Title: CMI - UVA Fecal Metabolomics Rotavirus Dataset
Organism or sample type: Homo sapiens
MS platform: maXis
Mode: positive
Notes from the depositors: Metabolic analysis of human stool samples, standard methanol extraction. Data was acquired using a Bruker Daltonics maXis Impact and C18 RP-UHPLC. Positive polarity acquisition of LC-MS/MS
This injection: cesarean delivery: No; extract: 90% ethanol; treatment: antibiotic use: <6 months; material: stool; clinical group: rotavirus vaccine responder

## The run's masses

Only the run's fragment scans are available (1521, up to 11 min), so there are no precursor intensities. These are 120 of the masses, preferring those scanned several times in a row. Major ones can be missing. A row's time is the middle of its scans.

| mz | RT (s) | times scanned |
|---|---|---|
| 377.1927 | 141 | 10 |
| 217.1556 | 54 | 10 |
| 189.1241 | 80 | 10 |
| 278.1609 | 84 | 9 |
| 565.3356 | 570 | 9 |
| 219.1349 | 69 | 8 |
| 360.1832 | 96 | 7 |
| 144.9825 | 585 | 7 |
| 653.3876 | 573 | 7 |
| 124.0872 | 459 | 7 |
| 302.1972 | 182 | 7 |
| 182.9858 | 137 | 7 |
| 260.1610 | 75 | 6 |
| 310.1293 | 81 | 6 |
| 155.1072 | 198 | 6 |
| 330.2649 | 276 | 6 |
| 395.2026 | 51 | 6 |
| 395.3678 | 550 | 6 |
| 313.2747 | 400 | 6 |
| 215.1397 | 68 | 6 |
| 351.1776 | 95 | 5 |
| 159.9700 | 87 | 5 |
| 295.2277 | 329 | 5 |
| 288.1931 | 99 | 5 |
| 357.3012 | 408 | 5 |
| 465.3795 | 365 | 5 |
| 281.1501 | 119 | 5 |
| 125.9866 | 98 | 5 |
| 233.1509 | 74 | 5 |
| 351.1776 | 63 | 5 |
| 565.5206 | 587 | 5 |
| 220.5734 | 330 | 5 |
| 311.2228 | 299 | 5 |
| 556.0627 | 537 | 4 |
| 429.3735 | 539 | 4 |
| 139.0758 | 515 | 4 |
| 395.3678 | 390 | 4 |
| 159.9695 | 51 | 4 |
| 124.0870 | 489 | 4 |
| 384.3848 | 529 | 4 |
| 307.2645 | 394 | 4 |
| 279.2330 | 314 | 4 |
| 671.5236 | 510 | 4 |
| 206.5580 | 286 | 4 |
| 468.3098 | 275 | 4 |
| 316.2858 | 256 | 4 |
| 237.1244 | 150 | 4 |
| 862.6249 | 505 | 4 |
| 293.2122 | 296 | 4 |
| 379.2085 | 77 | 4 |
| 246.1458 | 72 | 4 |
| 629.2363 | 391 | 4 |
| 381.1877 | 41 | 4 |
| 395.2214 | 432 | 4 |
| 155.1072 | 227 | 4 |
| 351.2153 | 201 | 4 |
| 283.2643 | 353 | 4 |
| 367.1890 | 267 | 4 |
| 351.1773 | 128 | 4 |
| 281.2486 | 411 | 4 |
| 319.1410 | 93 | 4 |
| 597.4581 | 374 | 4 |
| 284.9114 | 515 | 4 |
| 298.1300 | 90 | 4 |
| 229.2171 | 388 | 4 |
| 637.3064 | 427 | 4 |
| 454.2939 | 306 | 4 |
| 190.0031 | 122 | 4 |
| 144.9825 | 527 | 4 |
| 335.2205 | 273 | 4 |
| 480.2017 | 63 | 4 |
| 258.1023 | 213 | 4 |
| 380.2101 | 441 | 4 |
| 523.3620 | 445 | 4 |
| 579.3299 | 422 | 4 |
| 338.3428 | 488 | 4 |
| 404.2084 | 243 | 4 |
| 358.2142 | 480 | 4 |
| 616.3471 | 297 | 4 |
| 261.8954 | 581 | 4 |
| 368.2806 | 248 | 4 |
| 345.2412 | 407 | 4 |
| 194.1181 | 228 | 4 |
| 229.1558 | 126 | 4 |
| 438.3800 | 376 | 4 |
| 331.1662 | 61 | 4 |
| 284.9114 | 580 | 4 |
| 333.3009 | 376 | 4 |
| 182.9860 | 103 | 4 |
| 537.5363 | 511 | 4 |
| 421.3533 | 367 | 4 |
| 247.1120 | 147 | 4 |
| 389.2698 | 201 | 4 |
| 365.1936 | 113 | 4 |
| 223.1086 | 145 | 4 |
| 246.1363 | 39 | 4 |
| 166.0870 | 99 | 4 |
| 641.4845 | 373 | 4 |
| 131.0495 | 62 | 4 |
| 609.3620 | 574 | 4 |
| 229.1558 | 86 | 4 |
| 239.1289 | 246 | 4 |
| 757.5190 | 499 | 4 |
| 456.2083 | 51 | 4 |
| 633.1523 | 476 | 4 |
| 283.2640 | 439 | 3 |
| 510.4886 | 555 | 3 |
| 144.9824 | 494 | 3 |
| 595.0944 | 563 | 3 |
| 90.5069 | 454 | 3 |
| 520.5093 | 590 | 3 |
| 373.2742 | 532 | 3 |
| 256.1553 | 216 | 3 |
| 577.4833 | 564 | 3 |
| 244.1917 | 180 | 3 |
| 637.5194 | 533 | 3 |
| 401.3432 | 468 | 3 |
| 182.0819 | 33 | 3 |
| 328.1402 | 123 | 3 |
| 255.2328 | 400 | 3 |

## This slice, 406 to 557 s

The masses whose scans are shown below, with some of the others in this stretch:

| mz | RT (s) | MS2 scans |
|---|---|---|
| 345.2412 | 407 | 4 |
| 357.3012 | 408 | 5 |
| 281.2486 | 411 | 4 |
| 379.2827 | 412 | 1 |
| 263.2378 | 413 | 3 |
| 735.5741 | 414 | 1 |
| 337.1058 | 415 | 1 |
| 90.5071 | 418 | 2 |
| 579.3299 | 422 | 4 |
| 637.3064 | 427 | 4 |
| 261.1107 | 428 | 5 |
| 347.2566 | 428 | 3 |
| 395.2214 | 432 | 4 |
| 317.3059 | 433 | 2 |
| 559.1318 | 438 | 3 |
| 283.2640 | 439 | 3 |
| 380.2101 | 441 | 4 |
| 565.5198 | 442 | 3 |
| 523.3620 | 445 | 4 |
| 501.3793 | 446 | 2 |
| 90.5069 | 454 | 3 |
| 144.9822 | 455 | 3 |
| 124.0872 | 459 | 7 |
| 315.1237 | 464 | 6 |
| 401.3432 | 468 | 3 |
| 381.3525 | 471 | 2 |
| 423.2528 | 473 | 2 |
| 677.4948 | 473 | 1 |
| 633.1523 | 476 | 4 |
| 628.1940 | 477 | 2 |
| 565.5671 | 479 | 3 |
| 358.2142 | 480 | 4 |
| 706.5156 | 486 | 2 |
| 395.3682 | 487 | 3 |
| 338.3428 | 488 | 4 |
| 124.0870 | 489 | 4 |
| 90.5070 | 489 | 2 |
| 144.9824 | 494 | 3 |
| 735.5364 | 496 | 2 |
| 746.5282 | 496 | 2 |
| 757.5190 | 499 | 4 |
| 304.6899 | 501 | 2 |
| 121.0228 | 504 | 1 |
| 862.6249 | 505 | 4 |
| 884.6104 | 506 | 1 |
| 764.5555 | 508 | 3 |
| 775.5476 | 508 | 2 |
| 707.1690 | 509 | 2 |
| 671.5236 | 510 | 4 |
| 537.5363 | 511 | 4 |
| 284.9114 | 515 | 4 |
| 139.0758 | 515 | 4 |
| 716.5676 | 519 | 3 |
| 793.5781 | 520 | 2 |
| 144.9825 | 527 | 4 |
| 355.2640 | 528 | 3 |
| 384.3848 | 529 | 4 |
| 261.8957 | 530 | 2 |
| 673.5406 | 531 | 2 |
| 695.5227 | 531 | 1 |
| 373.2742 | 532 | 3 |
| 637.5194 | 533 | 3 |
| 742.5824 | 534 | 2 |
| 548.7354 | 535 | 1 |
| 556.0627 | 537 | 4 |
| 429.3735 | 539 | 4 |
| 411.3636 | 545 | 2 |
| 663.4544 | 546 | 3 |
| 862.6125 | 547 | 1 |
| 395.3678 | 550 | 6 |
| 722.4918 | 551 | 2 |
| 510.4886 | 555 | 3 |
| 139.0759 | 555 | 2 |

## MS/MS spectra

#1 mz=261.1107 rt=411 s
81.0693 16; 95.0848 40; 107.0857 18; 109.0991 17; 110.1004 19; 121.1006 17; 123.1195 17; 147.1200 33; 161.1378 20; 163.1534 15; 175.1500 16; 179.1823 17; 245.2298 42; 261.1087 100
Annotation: Peaks explained: 121.1006 C9H13+, 107.0857 C8H11+, 95.0848 C7H11+, 81.0693 C6H9+. Best ion formula, uncertain: C13H18NaO4+.

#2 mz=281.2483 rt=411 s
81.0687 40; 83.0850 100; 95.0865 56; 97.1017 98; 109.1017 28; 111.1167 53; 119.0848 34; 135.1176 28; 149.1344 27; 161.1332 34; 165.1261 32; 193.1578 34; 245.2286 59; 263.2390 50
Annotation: Composition C18H33O2+; not identified further. This scan alone may not settle the call.

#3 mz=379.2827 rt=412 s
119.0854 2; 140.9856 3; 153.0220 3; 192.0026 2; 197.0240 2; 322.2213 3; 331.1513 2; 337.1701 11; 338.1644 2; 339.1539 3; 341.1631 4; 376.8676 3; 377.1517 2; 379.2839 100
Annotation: Composition C21H40NaO4+; not identified further. Another ion of the same compound would help confirm this.

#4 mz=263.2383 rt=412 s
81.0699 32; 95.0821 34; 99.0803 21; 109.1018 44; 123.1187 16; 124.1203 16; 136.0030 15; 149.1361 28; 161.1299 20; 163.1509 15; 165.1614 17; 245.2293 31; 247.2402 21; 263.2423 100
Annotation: Small ions: 109.1018 C8H13+, 81.0699 C6H9+. No formula scored well. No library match.

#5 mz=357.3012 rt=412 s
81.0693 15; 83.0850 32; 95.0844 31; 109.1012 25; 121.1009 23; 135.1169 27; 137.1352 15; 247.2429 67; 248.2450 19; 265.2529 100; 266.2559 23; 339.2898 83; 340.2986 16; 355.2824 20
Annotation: The precursor loses H2O (water) to 339.2898. Level 3: C21H40O4 | [M+H]+ | MG 18:1 or isomer. The chain is known only by its carbons and double bonds.

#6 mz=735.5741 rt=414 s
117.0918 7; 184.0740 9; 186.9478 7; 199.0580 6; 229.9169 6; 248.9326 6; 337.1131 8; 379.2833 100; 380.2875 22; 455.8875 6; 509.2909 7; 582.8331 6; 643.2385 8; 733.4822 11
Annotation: Likely the lipid MG 18:1 (C21H40O4, [2M+Na]+). Another ion of the same compound would help confirm this.

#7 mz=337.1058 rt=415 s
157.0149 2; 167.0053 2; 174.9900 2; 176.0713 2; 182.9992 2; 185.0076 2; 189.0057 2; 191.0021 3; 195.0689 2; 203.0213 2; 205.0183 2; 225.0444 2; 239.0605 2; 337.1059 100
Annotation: Best ion formula, uncertain: C18H18NaO5+. This scan alone may not settle the call.

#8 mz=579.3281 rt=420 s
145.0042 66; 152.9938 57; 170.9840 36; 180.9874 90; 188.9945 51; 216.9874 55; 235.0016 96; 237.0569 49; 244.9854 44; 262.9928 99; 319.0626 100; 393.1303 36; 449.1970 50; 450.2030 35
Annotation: Best ion formula, uncertain: C28H52O10P+. This scan alone may not settle the call.

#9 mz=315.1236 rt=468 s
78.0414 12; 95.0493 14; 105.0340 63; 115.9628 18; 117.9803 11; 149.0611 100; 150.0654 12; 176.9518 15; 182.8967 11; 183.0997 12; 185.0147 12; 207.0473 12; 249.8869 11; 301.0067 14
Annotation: Assigned ions: 105.0340 C7H5O+, 95.0493 C6H7O+. Best ion formula, uncertain: C18H19O5+.

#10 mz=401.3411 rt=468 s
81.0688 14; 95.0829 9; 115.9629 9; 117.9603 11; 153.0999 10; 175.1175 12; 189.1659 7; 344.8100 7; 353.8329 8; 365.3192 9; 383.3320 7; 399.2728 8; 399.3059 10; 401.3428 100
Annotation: Precursor loses 2 H2O to 365.3192. Best ion formula, uncertain: C27H45O2+. This scan alone may not settle the call.

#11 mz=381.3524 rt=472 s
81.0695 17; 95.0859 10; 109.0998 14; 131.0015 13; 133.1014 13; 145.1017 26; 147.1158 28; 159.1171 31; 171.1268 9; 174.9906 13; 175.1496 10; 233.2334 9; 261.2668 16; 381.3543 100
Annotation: Peaks explained: 159.1171 C12H15+, 145.1017 C11H13+. Best ion formula, uncertain: C28H45+.

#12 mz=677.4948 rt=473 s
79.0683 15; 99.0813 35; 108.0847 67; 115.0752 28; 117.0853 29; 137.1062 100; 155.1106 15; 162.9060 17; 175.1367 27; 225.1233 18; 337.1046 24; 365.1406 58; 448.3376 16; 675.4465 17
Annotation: Small ions: 99.0813 C6H11O+. No formula scored well. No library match.

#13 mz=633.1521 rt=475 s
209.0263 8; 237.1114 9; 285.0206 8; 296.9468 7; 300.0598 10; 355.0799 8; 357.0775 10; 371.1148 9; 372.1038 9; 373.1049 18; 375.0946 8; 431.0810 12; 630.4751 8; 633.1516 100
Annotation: No formula scored well. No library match.

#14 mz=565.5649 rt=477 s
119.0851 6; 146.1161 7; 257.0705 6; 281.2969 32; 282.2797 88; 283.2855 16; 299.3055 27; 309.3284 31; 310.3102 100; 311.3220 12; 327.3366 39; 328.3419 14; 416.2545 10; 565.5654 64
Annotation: Fragment formulas: 327.3366 C20H43N2O+, 310.3102 C20H40NO+, 282.2797 C18H36NO+. [M+H]+ of C36H72N2O2; a weak lead is N-[2-(hexadecanoylamino)ethyl]octadecanamide, CCCCCCCCCCCCCCCCCC(=O)NCCNC(=O)CCCCCCCCCCCCCCC or something close to it.

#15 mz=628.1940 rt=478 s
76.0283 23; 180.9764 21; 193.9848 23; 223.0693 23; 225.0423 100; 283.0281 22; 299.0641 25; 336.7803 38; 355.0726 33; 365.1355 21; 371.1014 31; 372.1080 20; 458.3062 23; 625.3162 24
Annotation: Reads as siloxane background ion. This scan alone may not settle the call.

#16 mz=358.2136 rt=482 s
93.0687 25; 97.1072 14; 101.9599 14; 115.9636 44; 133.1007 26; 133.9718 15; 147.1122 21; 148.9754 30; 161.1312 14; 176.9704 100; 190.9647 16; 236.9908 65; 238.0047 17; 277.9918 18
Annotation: Small ions: 133.1007 C10H13+. No formula scored well. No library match.

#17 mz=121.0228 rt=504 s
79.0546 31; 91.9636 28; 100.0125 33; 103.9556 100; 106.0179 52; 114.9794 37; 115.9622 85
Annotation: Reads as inorganic or metal-containing ion.

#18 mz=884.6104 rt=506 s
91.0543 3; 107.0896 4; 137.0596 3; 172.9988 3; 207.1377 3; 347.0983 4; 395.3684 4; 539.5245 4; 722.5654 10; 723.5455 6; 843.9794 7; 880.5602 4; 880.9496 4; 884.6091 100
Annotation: Composition C46H87NNaO13+; not identified further. Another ion of the same compound would help confirm this.

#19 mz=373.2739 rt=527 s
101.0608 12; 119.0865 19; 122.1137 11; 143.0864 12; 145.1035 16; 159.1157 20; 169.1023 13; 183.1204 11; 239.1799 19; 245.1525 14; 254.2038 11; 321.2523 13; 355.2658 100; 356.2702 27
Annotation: Peaks explained: 239.1799 C18H23+, 169.1023 C13H13+, 143.0864 C11H11+, 119.0865 C9H11+, 101.0608 C5H9O2+. Composition C24H37O3+; not identified further.

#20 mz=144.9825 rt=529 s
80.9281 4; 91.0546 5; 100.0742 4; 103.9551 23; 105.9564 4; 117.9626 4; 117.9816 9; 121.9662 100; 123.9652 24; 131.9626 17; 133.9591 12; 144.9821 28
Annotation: Reads as inorganic or metal-containing ion.

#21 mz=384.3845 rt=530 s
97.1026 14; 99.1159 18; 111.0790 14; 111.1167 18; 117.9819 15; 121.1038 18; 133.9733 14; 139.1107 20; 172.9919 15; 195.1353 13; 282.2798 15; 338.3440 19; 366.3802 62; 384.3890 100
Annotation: Small ions: 111.1167 C8H15+. No formula scored well. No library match.

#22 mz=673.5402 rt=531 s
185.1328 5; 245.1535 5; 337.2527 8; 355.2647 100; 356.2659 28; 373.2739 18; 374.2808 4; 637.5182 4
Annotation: Fragments: 373.2739 C24H37O3+, 355.2647 C24H35O2+, 337.2527 C24H33O+. Likely CCCCCCCCC=CCCCCCCCC(=O)OC1CCC2(C)C(C1)CC(O)C1C2CC(O)C2(C)C(C(C)CCC(=O)O)CCC12 or a close isomer (C42H72O6, [M+H]+). Likely class: Steroids and steroid derivatives.
Chance of each structure for C42H72O6 [M+H]+:
  CCCCCCCCC=CCCCCCCCC(=O)OC1CCC2(C)C(C1)CC(O)C1C2CC(O)C2(C)C(C(C)CCC(=O)O)CCC12: 0.11
  something else: 0.89

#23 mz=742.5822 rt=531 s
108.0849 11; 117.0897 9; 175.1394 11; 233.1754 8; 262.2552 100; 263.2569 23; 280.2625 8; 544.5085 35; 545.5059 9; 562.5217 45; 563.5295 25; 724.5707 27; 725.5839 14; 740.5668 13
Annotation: Precursor loses H2O to 724.5707. Composition C42H80NO9+; not identified further. This scan alone may not settle the call.

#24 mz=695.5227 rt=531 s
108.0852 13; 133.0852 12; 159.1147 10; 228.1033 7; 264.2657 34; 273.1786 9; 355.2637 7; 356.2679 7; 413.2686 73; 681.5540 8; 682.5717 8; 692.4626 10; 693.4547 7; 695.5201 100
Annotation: Appears at about the same time as scan 22, and together they fit one molecule, C42H72O6, as [M+H]+ there and [M+Na]+ here. [M+Na]+ of C42H72O6; a weak lead is CCCCCCCCC=CCCCCCCCC(=O)OC1CCC2(C)C(C1)CC(O)C1C2CC(O)C2(C)C(C(C)CCC(=O)O)CCC12 or something close to it. Likely class: Steroids and steroid derivatives. Another ion of the same compound would help confirm this.

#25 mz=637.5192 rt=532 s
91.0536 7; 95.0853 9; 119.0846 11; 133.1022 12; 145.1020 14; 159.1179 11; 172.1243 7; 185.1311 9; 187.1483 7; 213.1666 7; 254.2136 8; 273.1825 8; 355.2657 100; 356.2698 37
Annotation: Comes out with scan 22, and together they fit one molecule, C42H72O6, as [M+H]+ there and [M+H-2H2O]+ here. The ion is then C42H69O4+.

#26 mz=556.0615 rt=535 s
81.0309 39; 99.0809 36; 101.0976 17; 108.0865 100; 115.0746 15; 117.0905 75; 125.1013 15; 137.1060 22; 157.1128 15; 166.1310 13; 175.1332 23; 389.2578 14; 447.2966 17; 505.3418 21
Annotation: Small ions: 99.0809 C6H11O+. No formula scored well. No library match.

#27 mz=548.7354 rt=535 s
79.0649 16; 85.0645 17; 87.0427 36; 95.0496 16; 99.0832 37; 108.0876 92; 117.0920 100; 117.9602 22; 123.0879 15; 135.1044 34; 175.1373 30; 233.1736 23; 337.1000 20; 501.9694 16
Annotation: Small ions: 95.0496 C6H7O+. No formula scored well. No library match.

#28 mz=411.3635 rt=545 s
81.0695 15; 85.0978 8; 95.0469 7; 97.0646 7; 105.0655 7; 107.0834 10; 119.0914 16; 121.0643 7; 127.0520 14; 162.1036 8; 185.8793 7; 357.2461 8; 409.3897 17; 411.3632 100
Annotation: Best ion formula, uncertain: C29H47O+. This scan alone may not settle the call.

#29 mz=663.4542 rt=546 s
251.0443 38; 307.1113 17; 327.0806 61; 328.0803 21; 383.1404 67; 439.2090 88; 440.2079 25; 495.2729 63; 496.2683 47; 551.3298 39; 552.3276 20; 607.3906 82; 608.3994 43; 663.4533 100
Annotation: Precursor loses C4H8 to 607.3906. Fragment formulas: 607.3906 C38H56O4P+, 551.3298 C34H48O4P+, 383.1404 C22H24O4P+. Likely Tris(2,4-di-tert-butylphenyl)phosphate, CC(C)(C)c1ccc(OP(=O)(Oc2ccc(C(C)(C)C)cc2C(C)(C)C)Oc2ccc(C(C)(C)C)cc2C(C)(C)C)c(C(C)(C)C)c1 (C42H63O4P, [M+H]+).

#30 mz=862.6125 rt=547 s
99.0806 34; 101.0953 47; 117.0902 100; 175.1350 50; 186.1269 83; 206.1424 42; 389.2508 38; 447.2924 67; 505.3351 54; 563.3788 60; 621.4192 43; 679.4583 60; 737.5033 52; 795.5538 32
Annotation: Small ions: 99.0806 C6H11O+. No formula scored well. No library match.

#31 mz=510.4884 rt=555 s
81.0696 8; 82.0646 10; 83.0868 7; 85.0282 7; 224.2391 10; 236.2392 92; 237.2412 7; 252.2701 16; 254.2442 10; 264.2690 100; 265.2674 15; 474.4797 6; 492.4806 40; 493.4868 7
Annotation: Assigned product ions: 492.4806 C32H62NO2+, 264.2690 C18H34N+, 252.2701 C17H34N+. Level 3: Cer 32:1;O2 | C32H63NO3 | [M+H]+. Sum composition; the individual chains are not resolved.

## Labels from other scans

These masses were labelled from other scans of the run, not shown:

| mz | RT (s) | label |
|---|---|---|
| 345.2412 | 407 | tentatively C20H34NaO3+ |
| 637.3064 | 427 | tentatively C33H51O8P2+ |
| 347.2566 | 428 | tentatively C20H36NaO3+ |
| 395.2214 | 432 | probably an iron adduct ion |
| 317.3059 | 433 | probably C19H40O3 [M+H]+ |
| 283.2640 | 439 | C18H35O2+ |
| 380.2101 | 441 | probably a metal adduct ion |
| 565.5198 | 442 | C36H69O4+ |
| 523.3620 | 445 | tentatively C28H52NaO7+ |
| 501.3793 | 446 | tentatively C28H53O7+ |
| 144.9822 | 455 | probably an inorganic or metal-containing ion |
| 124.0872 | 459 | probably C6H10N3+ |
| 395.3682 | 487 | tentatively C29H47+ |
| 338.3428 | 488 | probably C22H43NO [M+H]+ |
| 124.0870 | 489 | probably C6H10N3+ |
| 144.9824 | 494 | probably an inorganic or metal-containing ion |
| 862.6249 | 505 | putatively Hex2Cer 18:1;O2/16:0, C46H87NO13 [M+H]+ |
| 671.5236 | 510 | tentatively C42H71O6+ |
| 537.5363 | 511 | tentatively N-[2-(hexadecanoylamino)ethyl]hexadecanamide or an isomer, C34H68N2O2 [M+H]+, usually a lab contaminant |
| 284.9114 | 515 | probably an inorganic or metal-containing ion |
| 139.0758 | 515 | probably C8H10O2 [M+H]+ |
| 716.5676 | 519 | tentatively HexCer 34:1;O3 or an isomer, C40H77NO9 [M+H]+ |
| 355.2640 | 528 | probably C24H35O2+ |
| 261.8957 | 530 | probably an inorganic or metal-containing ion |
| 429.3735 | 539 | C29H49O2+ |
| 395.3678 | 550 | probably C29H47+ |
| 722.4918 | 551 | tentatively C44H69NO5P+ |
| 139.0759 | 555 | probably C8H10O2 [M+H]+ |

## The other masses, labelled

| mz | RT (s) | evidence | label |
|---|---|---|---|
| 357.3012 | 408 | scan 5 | tentatively MG 18:1 or an isomer, C21H40O4 [M+H]+ |
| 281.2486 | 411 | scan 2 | probably C18H33O2+ |
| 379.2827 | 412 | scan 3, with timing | probably [M+Na]+ of the molecule that gives 735.5741 (likely MG 18:1) |
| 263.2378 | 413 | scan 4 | unassigned |
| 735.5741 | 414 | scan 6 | likely MG 18:1, C21H40O4 [2M+Na]+ |
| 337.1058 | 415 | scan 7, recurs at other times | tentatively C18H18NaO5+ (perhaps background, or a peak's tail) |
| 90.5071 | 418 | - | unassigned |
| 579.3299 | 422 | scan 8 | tentatively C28H52O10P+ |
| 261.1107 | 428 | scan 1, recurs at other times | tentatively C13H18NaO4+ (perhaps background, or a peak's tail) |
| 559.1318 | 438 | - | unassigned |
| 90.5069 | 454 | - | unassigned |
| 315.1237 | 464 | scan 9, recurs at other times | tentatively C18H19O5+ (perhaps background, or a peak's tail) |
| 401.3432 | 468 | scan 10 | tentatively C27H45O2+ |
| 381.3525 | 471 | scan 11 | tentatively C28H45+ |
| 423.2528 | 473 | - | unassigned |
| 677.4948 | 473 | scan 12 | unassigned |
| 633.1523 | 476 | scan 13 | unassigned |
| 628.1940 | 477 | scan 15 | probably a siloxane background ion |
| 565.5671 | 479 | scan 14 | tentatively N-[2-(hexadecanoylamino)ethyl]octadecanamide or an isomer, C36H72N2O2 [M+H]+, usually a lab contaminant |
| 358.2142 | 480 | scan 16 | unassigned |
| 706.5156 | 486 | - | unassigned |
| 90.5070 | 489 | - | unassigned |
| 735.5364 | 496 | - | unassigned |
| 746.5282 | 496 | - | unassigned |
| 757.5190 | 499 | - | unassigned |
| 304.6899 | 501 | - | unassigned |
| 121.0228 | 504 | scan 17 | probably an inorganic or metal-containing ion |
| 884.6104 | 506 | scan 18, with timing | probably [M+Na]+ of the molecule that gives 862.6249 (putatively Hex2Cer 18:1;O2/16:0) |
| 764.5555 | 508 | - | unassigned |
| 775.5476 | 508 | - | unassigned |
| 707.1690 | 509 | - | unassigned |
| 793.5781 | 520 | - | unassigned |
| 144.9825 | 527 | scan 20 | probably an inorganic or metal-containing ion |
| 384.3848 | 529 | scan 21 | unassigned |
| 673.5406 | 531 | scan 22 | likely CCCCCCCCC=CCCCCCCCC(=O)OC1CCC2(C)C(C1)CC(O)C1C2CC(O)C2(C)C(C(C)CCC(=O)O)CCC12 or an isomer, C42H72O6 [M+H]+ |
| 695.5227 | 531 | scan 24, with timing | probably [M+Na]+ of the molecule that gives 673.5406 (C42H72O6) |
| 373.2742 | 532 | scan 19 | probably C24H37O3+ |
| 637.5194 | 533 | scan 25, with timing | probably [M+H-2H2O]+ of the molecule that gives 673.5406 (C42H72O6) |
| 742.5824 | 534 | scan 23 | probably C42H80NO9+ |
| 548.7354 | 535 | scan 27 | unassigned |
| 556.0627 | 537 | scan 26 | unassigned |
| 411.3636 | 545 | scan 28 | tentatively C29H47O+ |
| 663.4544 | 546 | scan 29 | likely Tris(2,4-di-tert-butylphenyl)phosphate, C42H63O4P [M+H]+, usually a lab contaminant |
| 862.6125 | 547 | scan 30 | unassigned |
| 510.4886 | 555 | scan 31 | Cer 32:1;O2, C32H63NO3 [M+H]+ |

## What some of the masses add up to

- At 414 s, 2 masses probably come from one molecule, likely MG 18:1 (C21H40O4): 735.5741 [2M+Na]+ and 379.2827 [M+Na]+.
- At 505 s, 2 masses probably come from one molecule, putatively Hex2Cer 18:1;O2/16:0 (C46H87NO13): 862.6249 [M+H]+ and 884.6104 [M+Na]+.
- At 531 s, 3 masses probably come from one molecule, likely CCCCCCCCC=CCCCCCCCC(=O)OC1CCC2(C)C(C1)CC(O)C1C2CC(O)C2(C)C(C(C)CCC(=O)O)CCC12 or an isomer (C42H72O6): 673.5406 [M+H]+, 695.5227 [M+Na]+ and 637.5194 [M+H-2H2O]+.